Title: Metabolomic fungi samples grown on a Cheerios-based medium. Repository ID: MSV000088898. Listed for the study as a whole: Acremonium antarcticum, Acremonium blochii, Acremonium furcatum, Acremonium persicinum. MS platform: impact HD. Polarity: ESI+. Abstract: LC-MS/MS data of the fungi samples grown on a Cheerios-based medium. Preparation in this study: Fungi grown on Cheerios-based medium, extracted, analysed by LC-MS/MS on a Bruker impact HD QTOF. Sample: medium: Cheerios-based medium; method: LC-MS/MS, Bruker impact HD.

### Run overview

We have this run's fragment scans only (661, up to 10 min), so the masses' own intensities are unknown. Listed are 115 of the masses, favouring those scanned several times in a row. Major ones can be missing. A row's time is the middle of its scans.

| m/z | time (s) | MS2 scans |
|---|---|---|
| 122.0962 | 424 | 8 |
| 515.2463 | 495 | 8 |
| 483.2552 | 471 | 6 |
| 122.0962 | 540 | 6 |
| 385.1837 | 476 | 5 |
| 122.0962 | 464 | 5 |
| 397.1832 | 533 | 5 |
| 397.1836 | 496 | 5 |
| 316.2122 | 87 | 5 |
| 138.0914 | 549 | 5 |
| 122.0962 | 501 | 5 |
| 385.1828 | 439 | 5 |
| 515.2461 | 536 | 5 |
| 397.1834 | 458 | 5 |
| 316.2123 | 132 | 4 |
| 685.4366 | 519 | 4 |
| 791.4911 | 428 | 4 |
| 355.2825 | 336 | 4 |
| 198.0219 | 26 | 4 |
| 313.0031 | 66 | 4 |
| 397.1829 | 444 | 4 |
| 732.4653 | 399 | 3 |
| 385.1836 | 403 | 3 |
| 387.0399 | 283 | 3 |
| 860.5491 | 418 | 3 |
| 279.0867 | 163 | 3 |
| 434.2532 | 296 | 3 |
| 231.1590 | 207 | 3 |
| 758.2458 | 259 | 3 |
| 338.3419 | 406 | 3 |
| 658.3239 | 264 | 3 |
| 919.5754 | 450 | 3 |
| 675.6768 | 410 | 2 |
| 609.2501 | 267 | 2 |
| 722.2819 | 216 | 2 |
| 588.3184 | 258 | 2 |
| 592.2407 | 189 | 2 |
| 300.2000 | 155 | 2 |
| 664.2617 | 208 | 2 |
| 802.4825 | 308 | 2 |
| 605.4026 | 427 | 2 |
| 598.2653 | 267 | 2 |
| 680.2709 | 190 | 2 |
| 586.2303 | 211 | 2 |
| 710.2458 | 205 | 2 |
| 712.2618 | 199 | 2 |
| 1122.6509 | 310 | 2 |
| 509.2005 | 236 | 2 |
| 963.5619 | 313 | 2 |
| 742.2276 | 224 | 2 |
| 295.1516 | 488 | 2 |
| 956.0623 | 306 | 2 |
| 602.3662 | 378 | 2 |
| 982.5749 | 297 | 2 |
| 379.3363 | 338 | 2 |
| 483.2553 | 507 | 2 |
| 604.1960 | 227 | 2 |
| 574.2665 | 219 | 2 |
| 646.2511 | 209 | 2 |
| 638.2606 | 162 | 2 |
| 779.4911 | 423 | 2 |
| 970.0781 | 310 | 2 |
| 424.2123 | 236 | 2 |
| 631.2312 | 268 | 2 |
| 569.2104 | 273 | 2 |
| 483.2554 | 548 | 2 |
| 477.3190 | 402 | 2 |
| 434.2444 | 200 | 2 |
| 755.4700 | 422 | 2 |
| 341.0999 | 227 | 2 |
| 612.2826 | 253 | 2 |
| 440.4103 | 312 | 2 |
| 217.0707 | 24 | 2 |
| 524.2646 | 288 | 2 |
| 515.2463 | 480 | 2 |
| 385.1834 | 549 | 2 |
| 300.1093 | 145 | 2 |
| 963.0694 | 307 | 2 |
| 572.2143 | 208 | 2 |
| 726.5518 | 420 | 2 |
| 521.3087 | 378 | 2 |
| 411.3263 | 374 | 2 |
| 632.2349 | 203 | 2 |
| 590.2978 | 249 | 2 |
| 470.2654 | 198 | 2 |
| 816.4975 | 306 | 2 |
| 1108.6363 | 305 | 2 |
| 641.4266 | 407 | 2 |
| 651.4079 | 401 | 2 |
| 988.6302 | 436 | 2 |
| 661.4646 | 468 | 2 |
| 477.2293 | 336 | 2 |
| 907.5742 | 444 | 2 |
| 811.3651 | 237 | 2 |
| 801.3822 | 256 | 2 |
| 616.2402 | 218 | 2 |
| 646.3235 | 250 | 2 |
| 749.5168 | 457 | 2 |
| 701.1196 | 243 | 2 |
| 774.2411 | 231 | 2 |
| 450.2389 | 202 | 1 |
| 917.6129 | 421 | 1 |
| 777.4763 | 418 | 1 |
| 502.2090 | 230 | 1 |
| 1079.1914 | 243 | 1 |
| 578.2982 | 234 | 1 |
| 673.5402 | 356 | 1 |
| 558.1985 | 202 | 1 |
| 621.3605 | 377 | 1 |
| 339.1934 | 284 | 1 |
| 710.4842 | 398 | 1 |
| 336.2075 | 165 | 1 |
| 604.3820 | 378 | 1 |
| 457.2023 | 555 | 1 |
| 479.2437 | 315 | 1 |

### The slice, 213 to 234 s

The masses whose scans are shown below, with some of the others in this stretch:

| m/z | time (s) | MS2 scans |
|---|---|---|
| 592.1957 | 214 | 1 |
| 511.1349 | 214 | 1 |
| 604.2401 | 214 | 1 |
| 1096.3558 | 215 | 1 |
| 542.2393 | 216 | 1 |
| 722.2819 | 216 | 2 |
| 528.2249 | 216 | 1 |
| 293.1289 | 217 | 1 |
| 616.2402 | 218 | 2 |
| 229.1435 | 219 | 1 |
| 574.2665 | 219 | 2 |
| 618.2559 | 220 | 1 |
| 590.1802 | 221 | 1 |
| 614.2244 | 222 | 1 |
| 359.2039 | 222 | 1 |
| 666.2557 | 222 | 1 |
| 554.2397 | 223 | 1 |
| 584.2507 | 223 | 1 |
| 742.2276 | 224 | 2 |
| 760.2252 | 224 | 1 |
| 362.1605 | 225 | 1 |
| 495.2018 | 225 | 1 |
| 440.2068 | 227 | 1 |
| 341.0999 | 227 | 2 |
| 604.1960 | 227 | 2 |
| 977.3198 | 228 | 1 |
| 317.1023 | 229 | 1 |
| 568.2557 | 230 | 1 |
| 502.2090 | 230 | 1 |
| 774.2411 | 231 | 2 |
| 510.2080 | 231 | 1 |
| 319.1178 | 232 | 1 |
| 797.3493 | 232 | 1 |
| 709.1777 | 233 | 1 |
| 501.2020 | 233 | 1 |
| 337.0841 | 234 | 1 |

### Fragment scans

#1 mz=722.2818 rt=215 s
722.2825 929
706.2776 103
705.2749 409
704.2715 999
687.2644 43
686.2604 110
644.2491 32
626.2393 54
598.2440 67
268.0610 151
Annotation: Losses from the precursor: H2O to 704.2715, 2 H2O to 686.2604. Candidate ion formulas, none certain: C38H44NO13+, score 0.76. The first would be C38H43NO13 as [M+H]+. If C38H44NO13+: fragments: 704.2715 C38H42NO12+, 686.2604 C38H40NO11+, 626.2393 C36H36NO9+, 598.2440 C35H36NO8+, 268.0610 C15H10NO4+. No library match.

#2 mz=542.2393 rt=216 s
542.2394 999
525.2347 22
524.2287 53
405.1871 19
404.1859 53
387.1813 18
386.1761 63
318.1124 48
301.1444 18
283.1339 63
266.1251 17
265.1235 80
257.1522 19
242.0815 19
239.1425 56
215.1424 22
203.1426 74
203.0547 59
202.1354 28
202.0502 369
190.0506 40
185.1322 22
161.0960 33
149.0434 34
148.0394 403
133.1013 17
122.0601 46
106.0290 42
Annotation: Tentative: 7-deacetylpyripyropene A (C29H35NO9, [M+H]+), C1(O)c2c(cc(-c3cccnc3)oc2=O)OC2(C)C(O)CC3C(C)(COC(C)=O)C(OC(C)=O)CCC3(C)C12, or a close isomer.
Peak formulas, by exact mass:
  106.0290 = C6H4NO+
  122.0601 = C7H8NO+
  133.1013 = C10H13+
  148.0394 = C8H6NO2+
  161.0960 = C11H13O+
  185.1322 = C14H17+
  190.0506 = C10H8NO3+
  202.0502 = C11H8NO3+
  203.1426 = C14H19O+
  239.1425 = C17H19O+
  242.0815 = C14H12NO3+
  265.1235 = C18H17O2+
  283.1339 = C18H19O3+
  301.1444 = C18H21O4+
  318.1124 = C20H16NO3+
  404.1859 = C25H26NO4+
  524.2287 = C29H34NO8+
  542.2394 = precursor

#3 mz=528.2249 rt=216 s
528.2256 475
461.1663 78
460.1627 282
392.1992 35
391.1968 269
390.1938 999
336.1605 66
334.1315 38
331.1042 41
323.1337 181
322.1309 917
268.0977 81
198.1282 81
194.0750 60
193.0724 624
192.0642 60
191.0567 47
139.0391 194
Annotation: Losses from the precursor: C5H8 to 460.1627. Candidate ion formulas, none certain: C28H34NO9+, score 0.29; C25H38NO9S+, score 0.19. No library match.

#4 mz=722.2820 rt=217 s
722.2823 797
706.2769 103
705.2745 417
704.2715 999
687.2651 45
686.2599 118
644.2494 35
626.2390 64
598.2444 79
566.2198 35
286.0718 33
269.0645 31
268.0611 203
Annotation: Losses from the precursor: H2O to 704.2715, 2 H2O to 686.2599. Candidate ion formulas, none certain: C38H44NO13+, score 0.56. The first would be C38H43NO13 as [M+H]+. If C38H44NO13+: assigned ions: 704.2715 C38H42NO12+, 686.2599 C38H40NO11+, 626.2390 C36H36NO9+, 598.2444 C35H36NO8+, 268.0611 C15H10NO4+. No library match.

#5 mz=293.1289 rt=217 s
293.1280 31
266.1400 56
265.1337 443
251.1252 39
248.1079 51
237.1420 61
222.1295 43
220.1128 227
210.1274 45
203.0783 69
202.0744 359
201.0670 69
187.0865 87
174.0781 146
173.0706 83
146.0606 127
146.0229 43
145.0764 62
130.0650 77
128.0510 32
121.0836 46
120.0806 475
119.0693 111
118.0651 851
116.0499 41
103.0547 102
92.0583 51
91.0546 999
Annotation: Tentatively 3-benzyl-6-(phenylmethylidene)piperazine-2,5-dione, O=C1NC(Cc2ccccc2)C(=O)NC1=Cc1ccccc1 (C18H16N2O2, [M+H]+). Estimated probability 0.56.
Peak formulas, by exact mass:
  91.0546 = C7H7+
  103.0547 = C8H7+
  116.0499 = C8H6N+
  118.0651 = C8H8N+
  120.0806 = C8H10N+
  130.0650 = C9H8N+
  145.0764 = C9H9N2+
  146.0606 = C9H8NO+
  173.0706 = C10H9N2O+
  187.0865 = C11H11N2O+
  201.0670 = C11H9N2O2+
  210.1274 = C15H16N+
  220.1128 = C16H14N+
  222.1295 = C16H16N+
  248.1079 = C17H14NO+
  265.1337 = C17H17N2O+
  293.1280 = precursor
Candidates for C18H16N2O2 [M+H]+, with the chance of each:
  3-benzyl-6-(phenylmethylidene)piperazine-2,5-dione, O=C1NC(Cc2ccccc2)C(=O)NC1=Cc1ccccc1 (0.56)
  none of these (0.44)

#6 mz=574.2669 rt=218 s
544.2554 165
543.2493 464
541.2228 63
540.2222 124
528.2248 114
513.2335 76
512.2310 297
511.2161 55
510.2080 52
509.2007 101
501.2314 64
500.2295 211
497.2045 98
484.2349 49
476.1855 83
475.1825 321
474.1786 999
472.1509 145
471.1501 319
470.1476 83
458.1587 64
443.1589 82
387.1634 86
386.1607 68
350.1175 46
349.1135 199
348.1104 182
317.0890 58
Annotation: Losses from the precursor: C2H6O to 528.2248. Candidate ion formulas, none certain: C30H40NO10+, score 0.25. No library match.

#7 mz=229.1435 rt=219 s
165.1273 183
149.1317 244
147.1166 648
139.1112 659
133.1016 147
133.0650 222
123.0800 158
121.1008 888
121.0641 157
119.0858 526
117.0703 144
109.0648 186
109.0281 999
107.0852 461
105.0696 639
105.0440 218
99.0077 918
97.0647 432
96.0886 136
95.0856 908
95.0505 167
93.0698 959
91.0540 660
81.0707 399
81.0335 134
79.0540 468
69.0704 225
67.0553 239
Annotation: The ion is C12H21O4+. Estimated probability 0.95.
Peak formulas, by exact mass:
  67.0553 = C5H7+
  69.0704 = C5H9+
  79.0540 = C6H7+
  81.0335 = C5H5O+
  81.0707 = C6H9+
  91.0540 = C7H7+
  93.0698 = C7H9+
  95.0505 = C6H7O+
  95.0856 = C7H11+
  97.0647 = C6H9O+
  99.0077 = C4H3O3+
  105.0696 = C8H9+
  107.0852 = C8H11+
  109.0281 = C6H5O2+
  109.0648 = C7H9O+
  117.0703 = C9H9+
  119.0858 = C9H11+
  121.0641 = C8H9O+
  121.1008 = C9H13+
  123.0800 = C8H11O+
  133.0650 = C9H9O+
  133.1016 = C10H13+
  139.1112 = C9H15O+
  147.1166 = C11H15+
  149.1317 = C11H17+
  165.1273 = C11H17O+

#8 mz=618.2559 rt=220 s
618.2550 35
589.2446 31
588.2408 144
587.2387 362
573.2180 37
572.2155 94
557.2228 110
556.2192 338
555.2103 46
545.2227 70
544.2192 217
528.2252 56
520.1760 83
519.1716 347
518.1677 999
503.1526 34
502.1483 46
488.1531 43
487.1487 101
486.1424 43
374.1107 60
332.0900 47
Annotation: Candidate ion formulas, none certain: C31H40NO12+, score 0.16. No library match.

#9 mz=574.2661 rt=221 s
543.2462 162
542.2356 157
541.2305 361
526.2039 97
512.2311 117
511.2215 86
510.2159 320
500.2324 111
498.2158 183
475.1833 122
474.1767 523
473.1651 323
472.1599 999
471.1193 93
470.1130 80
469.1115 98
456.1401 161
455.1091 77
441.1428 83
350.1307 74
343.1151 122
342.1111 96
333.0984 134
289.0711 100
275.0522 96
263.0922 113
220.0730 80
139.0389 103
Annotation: Candidate ion formulas, none certain: C30H40NO10+, score 0.18. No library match.

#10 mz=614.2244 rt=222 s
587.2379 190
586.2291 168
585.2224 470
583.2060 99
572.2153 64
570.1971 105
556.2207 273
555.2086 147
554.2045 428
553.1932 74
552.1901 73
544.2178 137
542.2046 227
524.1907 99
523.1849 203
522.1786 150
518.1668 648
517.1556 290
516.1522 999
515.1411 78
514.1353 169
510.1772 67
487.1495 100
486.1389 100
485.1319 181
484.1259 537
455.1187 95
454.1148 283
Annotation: Losses from the precursor: CO to 586.2291, C2H4O2 to 554.2045. Candidate ion formulas, none certain: C31H36NO12+, score 0.15. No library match.

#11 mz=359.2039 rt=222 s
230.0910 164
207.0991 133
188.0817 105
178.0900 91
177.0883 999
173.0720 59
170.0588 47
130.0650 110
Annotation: Ion formula probably C22H31O2S+. This scan alone may not settle the call. Much of the strong signal is not assigned to this ion.

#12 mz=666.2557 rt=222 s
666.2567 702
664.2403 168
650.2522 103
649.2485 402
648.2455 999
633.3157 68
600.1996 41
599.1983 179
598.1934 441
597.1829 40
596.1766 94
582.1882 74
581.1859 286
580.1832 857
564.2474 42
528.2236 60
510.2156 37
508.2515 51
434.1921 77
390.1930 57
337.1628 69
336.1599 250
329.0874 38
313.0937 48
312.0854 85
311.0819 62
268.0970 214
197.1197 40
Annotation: Losses from the precursor: H2O to 648.2455, C5H8 to 598.1934. Candidate ion formulas, none certain: C35H40NO12+, score 0.59; C28H45NO15P+, score 0.15. If C35H40NO12+: fragments: 648.2455 C35H38NO11+, 598.1934 C30H32NO12+, 596.1766 C30H30NO12+, 580.1832 C30H30NO11+, 528.2236 C28H34NO9+, 390.1930 C21H28NO6+, 336.1599 C21H22NO3+, 313.0937 C14H17O8+, 312.0854 C17H14NO5+, 268.0970 C16H14NO3+. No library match.

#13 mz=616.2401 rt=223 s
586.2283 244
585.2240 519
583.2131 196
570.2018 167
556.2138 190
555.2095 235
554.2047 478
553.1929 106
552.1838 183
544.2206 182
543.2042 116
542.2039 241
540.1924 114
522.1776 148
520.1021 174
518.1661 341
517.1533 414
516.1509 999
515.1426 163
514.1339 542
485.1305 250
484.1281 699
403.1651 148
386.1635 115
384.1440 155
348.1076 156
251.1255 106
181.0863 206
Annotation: Losses from the precursor: C2H6O to 570.2018. Candidate ion formulas, none certain: C31H38NO12+, score 0.14. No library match.

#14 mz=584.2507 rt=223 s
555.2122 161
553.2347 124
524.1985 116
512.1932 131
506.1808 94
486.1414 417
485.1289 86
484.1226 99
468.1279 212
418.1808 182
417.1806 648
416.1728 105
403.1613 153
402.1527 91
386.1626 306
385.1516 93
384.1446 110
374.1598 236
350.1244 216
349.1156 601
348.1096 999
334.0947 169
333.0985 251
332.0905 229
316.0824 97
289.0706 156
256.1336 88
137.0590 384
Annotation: Candidate ion formulas, none certain: C31H38NO10+, score 0.18. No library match.

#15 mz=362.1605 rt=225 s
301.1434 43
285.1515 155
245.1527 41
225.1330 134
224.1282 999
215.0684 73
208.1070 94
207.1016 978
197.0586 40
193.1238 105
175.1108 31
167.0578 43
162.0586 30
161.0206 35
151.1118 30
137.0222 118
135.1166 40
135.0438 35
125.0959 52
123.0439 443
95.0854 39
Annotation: C19H24NO6+; most likely C19H23NO6 as [M+H]+. No structure assigned. Estimated probability 0.80.
Peak formulas, by exact mass:
  125.0959 = C8H13O+
  135.1166 = C10H15+
  137.0222 = C7H5O3+
  193.1238 = C12H17O2+
  197.0586 = C13H9O2+
  207.1016 = C12H15O3+
  224.1282 = C12H18NO3+
  245.1527 = C16H21O2+
  301.1434 = C18H21O4+

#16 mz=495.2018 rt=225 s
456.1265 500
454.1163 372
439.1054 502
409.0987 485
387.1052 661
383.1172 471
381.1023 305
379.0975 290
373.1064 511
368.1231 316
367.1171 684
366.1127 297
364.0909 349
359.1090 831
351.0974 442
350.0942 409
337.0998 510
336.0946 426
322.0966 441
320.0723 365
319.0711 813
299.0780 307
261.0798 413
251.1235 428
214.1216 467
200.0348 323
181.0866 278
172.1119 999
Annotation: C29H27N4O4+; most likely C29H26N4O4 as [M+H]+. No structure assigned. This scan alone may not settle the call. Estimated probability 0.75.
Peak formulas, by exact mass:
  172.1119 = C12H14N+
  181.0866 = C10H13O3+
  200.0348 = C11H6NO3+
  299.0780 = C14H11N4O4+
  319.0711 = C18H11N2O4+
  322.0966 = C21H12N3O+
  359.1090 = C26H15O2+
  366.1127 = C24H16NO3+
  367.1171 = C22H15N4O2+

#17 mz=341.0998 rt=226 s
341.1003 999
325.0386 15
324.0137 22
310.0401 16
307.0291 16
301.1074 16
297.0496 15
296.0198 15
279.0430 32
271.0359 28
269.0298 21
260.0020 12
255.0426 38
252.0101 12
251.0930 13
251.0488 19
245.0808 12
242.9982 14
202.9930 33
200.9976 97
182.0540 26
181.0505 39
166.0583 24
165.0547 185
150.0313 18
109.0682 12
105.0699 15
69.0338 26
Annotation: Ion formula probably C17H18NaO6+. Estimated probability 0.64.
Peak formulas, by exact mass:
  69.0338 = C4H5O+
  105.0699 = C8H9+
  165.0547 = C9H9O3+
  181.0505 = C9H9O4+
  245.0808 = C14H13O4+
  251.0930 = C13H15O5+
  301.1074 = C17H17O5+
  341.1003 = precursor

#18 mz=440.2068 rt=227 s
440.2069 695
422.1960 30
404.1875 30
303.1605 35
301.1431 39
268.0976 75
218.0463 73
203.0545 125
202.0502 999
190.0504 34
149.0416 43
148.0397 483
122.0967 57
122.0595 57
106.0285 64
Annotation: C25H30NO6+; most likely C25H29NO6 as [M+H]+. No structure assigned. Estimated probability 0.82.
Peak formulas, by exact mass:
  106.0285 = C6H4NO+
  122.0595 = C7H8NO+
  122.0967 = C8H12N+
  148.0397 = C8H6NO2+
  202.0502 = C11H8NO3+
  218.0463 = C11H8NO4+
  268.0976 = C16H14NO3+
  440.2069 = precursor

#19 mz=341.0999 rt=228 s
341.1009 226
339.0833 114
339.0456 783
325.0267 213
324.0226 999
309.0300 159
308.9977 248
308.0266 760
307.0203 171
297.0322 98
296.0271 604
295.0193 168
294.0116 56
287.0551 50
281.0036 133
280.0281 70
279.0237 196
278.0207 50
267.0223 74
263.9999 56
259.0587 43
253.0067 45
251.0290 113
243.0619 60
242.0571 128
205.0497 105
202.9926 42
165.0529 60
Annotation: The ion is C17H18NaO6+. Another ion of the same compound would help confirm this. Much of the strong signal is not assigned to this ion.

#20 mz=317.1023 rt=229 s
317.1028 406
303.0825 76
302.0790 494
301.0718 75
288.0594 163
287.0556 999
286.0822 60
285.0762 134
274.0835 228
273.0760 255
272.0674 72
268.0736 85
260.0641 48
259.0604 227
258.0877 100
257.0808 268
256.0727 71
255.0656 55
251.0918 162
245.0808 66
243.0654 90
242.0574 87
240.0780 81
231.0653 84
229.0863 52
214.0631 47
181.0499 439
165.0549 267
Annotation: C17H17O6+; most likely C17H16O6 as [M+H]+. No structure assigned. Estimated probability 0.82.
Peak formulas, by exact mass:
  165.0549 = C9H9O3+
  181.0499 = C9H9O4+
  229.0863 = C14H13O3+
  231.0653 = C13H11O4+
  243.0654 = C14H11O4+
  245.0808 = C14H13O4+
  251.0918 = C13H15O5+
  255.0656 = C15H11O4+
  257.0808 = C15H13O4+
  259.0604 = C14H11O5+
  273.0760 = C15H13O5+
  285.0762 = C16H13O5+
  287.0556 = C15H11O6+
  301.0718 = C16H13O6+
  317.1028 = precursor
Candidates for C17H16O6 [M+H]+, with the chance of each:
  Dechlorodehydrogriseofulvin, COC1=CC(=O)C=C(C)C12Oc1cc(OC)cc(OC)c1C2=O (0.11)
  none of these (0.89)

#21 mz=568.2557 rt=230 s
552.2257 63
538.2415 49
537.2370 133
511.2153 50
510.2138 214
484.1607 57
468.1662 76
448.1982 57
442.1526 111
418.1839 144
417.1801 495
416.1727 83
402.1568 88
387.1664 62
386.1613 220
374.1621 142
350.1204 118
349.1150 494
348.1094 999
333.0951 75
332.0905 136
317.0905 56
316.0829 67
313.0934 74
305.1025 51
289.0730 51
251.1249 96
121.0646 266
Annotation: Ion formula probably C30H33F3N5O3+. Estimated probability 0.58.
Peak formulas, by exact mass:
  121.0646 = C8H9O+
  442.1526 = C27H19F3N3+
  484.1607 = C24H21F3N5O3+
  510.2138 = C27H27F3N5O2+
  552.2257 = C29H29F3N5O3+
Candidates for C30H32F3N5O3 [M+H]+, with the chance of each:
  COc1ccc(Cc2n[nH]nc2C(NC(=O)Cc2ccc(C(C)(C)C)cc2)c2ccc(OCC(F)(F)F)cn2)cc1 (0.20)
  COc1ccc(Cn2cc(C(NC(=O)Cc3ccc(C(C)(C)C)cc3)c3ccc(OCC(F)(F)F)cn3)nn2)cc1 (0.06)
  none of these (0.74)

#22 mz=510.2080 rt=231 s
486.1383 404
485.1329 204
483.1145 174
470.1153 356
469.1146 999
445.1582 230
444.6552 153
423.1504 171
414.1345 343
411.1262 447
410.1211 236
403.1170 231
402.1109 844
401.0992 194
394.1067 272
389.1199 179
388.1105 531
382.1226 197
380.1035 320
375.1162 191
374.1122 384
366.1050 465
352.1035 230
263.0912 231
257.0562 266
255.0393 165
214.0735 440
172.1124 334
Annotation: Fragments with one fitting formula: 172.1124 C12H14N+. No formula scored well. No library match.

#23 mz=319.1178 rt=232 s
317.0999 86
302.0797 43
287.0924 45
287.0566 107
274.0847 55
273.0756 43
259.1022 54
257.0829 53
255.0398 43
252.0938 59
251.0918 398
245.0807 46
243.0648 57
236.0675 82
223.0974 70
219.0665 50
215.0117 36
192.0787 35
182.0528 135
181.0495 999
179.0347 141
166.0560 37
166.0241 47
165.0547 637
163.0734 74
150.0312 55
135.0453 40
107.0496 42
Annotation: [M+H]+, C17H18O6, COC1=CC(=O)CC(C)C12Oc1cc(OC)cc(OC)c1C2=O, Dechlorogriseofulvin [level 2] No standard was run, so an isomer is possible.
Peak formulas, by exact mass:
  107.0496 = C7H7O+
  135.0453 = C8H7O2+ methylenedioxybenzyl or methoxybenzoyl
  165.0547 = C9H9O3+
  181.0495 = C9H9O4+
  219.0665 = C12H11O4+
  223.0974 = C12H15O4+
  243.0648 = C14H11O4+
  245.0807 = C14H13O4+
  251.0918 = C13H15O5+
  273.0756 = C15H13O5+
  287.0924 = C16H15O5+

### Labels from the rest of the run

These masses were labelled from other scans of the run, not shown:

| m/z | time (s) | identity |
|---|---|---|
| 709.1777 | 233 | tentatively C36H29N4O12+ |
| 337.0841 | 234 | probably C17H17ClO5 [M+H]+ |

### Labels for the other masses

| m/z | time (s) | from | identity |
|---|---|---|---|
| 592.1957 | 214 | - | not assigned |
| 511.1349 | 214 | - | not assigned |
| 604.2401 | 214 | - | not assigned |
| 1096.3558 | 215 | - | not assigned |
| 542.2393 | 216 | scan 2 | tentatively 7-deacetylpyripyropene A or an isomer, C29H35NO9 [M+H]+ |
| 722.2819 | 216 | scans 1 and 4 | not assigned |
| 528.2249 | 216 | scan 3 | not assigned |
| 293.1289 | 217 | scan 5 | tentatively 3-benzyl-6-(phenylmethylidene)piperazine-2,5-dione, C18H16N2O2 [M+H]+ |
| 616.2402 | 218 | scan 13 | not assigned |
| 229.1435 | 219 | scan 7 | C12H21O4+ |
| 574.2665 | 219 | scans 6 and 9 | not assigned |
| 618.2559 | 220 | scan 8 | not assigned |
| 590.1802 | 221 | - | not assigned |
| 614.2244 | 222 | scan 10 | not assigned |
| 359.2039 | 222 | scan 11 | tentatively C22H31O2S+ (the spectrum may be mixed) |
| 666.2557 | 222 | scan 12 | not assigned |
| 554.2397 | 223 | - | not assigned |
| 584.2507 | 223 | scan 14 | not assigned |
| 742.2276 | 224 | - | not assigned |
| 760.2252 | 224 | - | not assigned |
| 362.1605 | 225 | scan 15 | probably C19H23NO6 [M+H]+ |
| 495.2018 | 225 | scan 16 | probably C29H26N4O4 [M+H]+ |
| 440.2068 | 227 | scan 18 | probably C25H29NO6 [M+H]+ |
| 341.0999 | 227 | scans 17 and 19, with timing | probably [M+Na]+ of the molecule that gives 319.1178 (putatively Dechlorogriseofulvin) |
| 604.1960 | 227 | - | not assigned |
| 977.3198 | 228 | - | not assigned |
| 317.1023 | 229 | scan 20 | probably C17H16O6 [M+H]+ |
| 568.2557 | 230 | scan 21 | tentatively C30H33F3N5O3+ |
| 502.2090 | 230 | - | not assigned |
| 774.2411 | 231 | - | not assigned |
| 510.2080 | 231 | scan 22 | not assigned |
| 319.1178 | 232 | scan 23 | putatively Dechlorogriseofulvin, C17H18O6 [M+H]+ |
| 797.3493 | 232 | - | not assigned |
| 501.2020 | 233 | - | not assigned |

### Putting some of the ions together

- At 232 s, 2 masses probably come from one molecule, putatively Dechlorogriseofulvin (C17H18O6): 319.1178 [M+H]+ and 341.0999 [M+Na]+.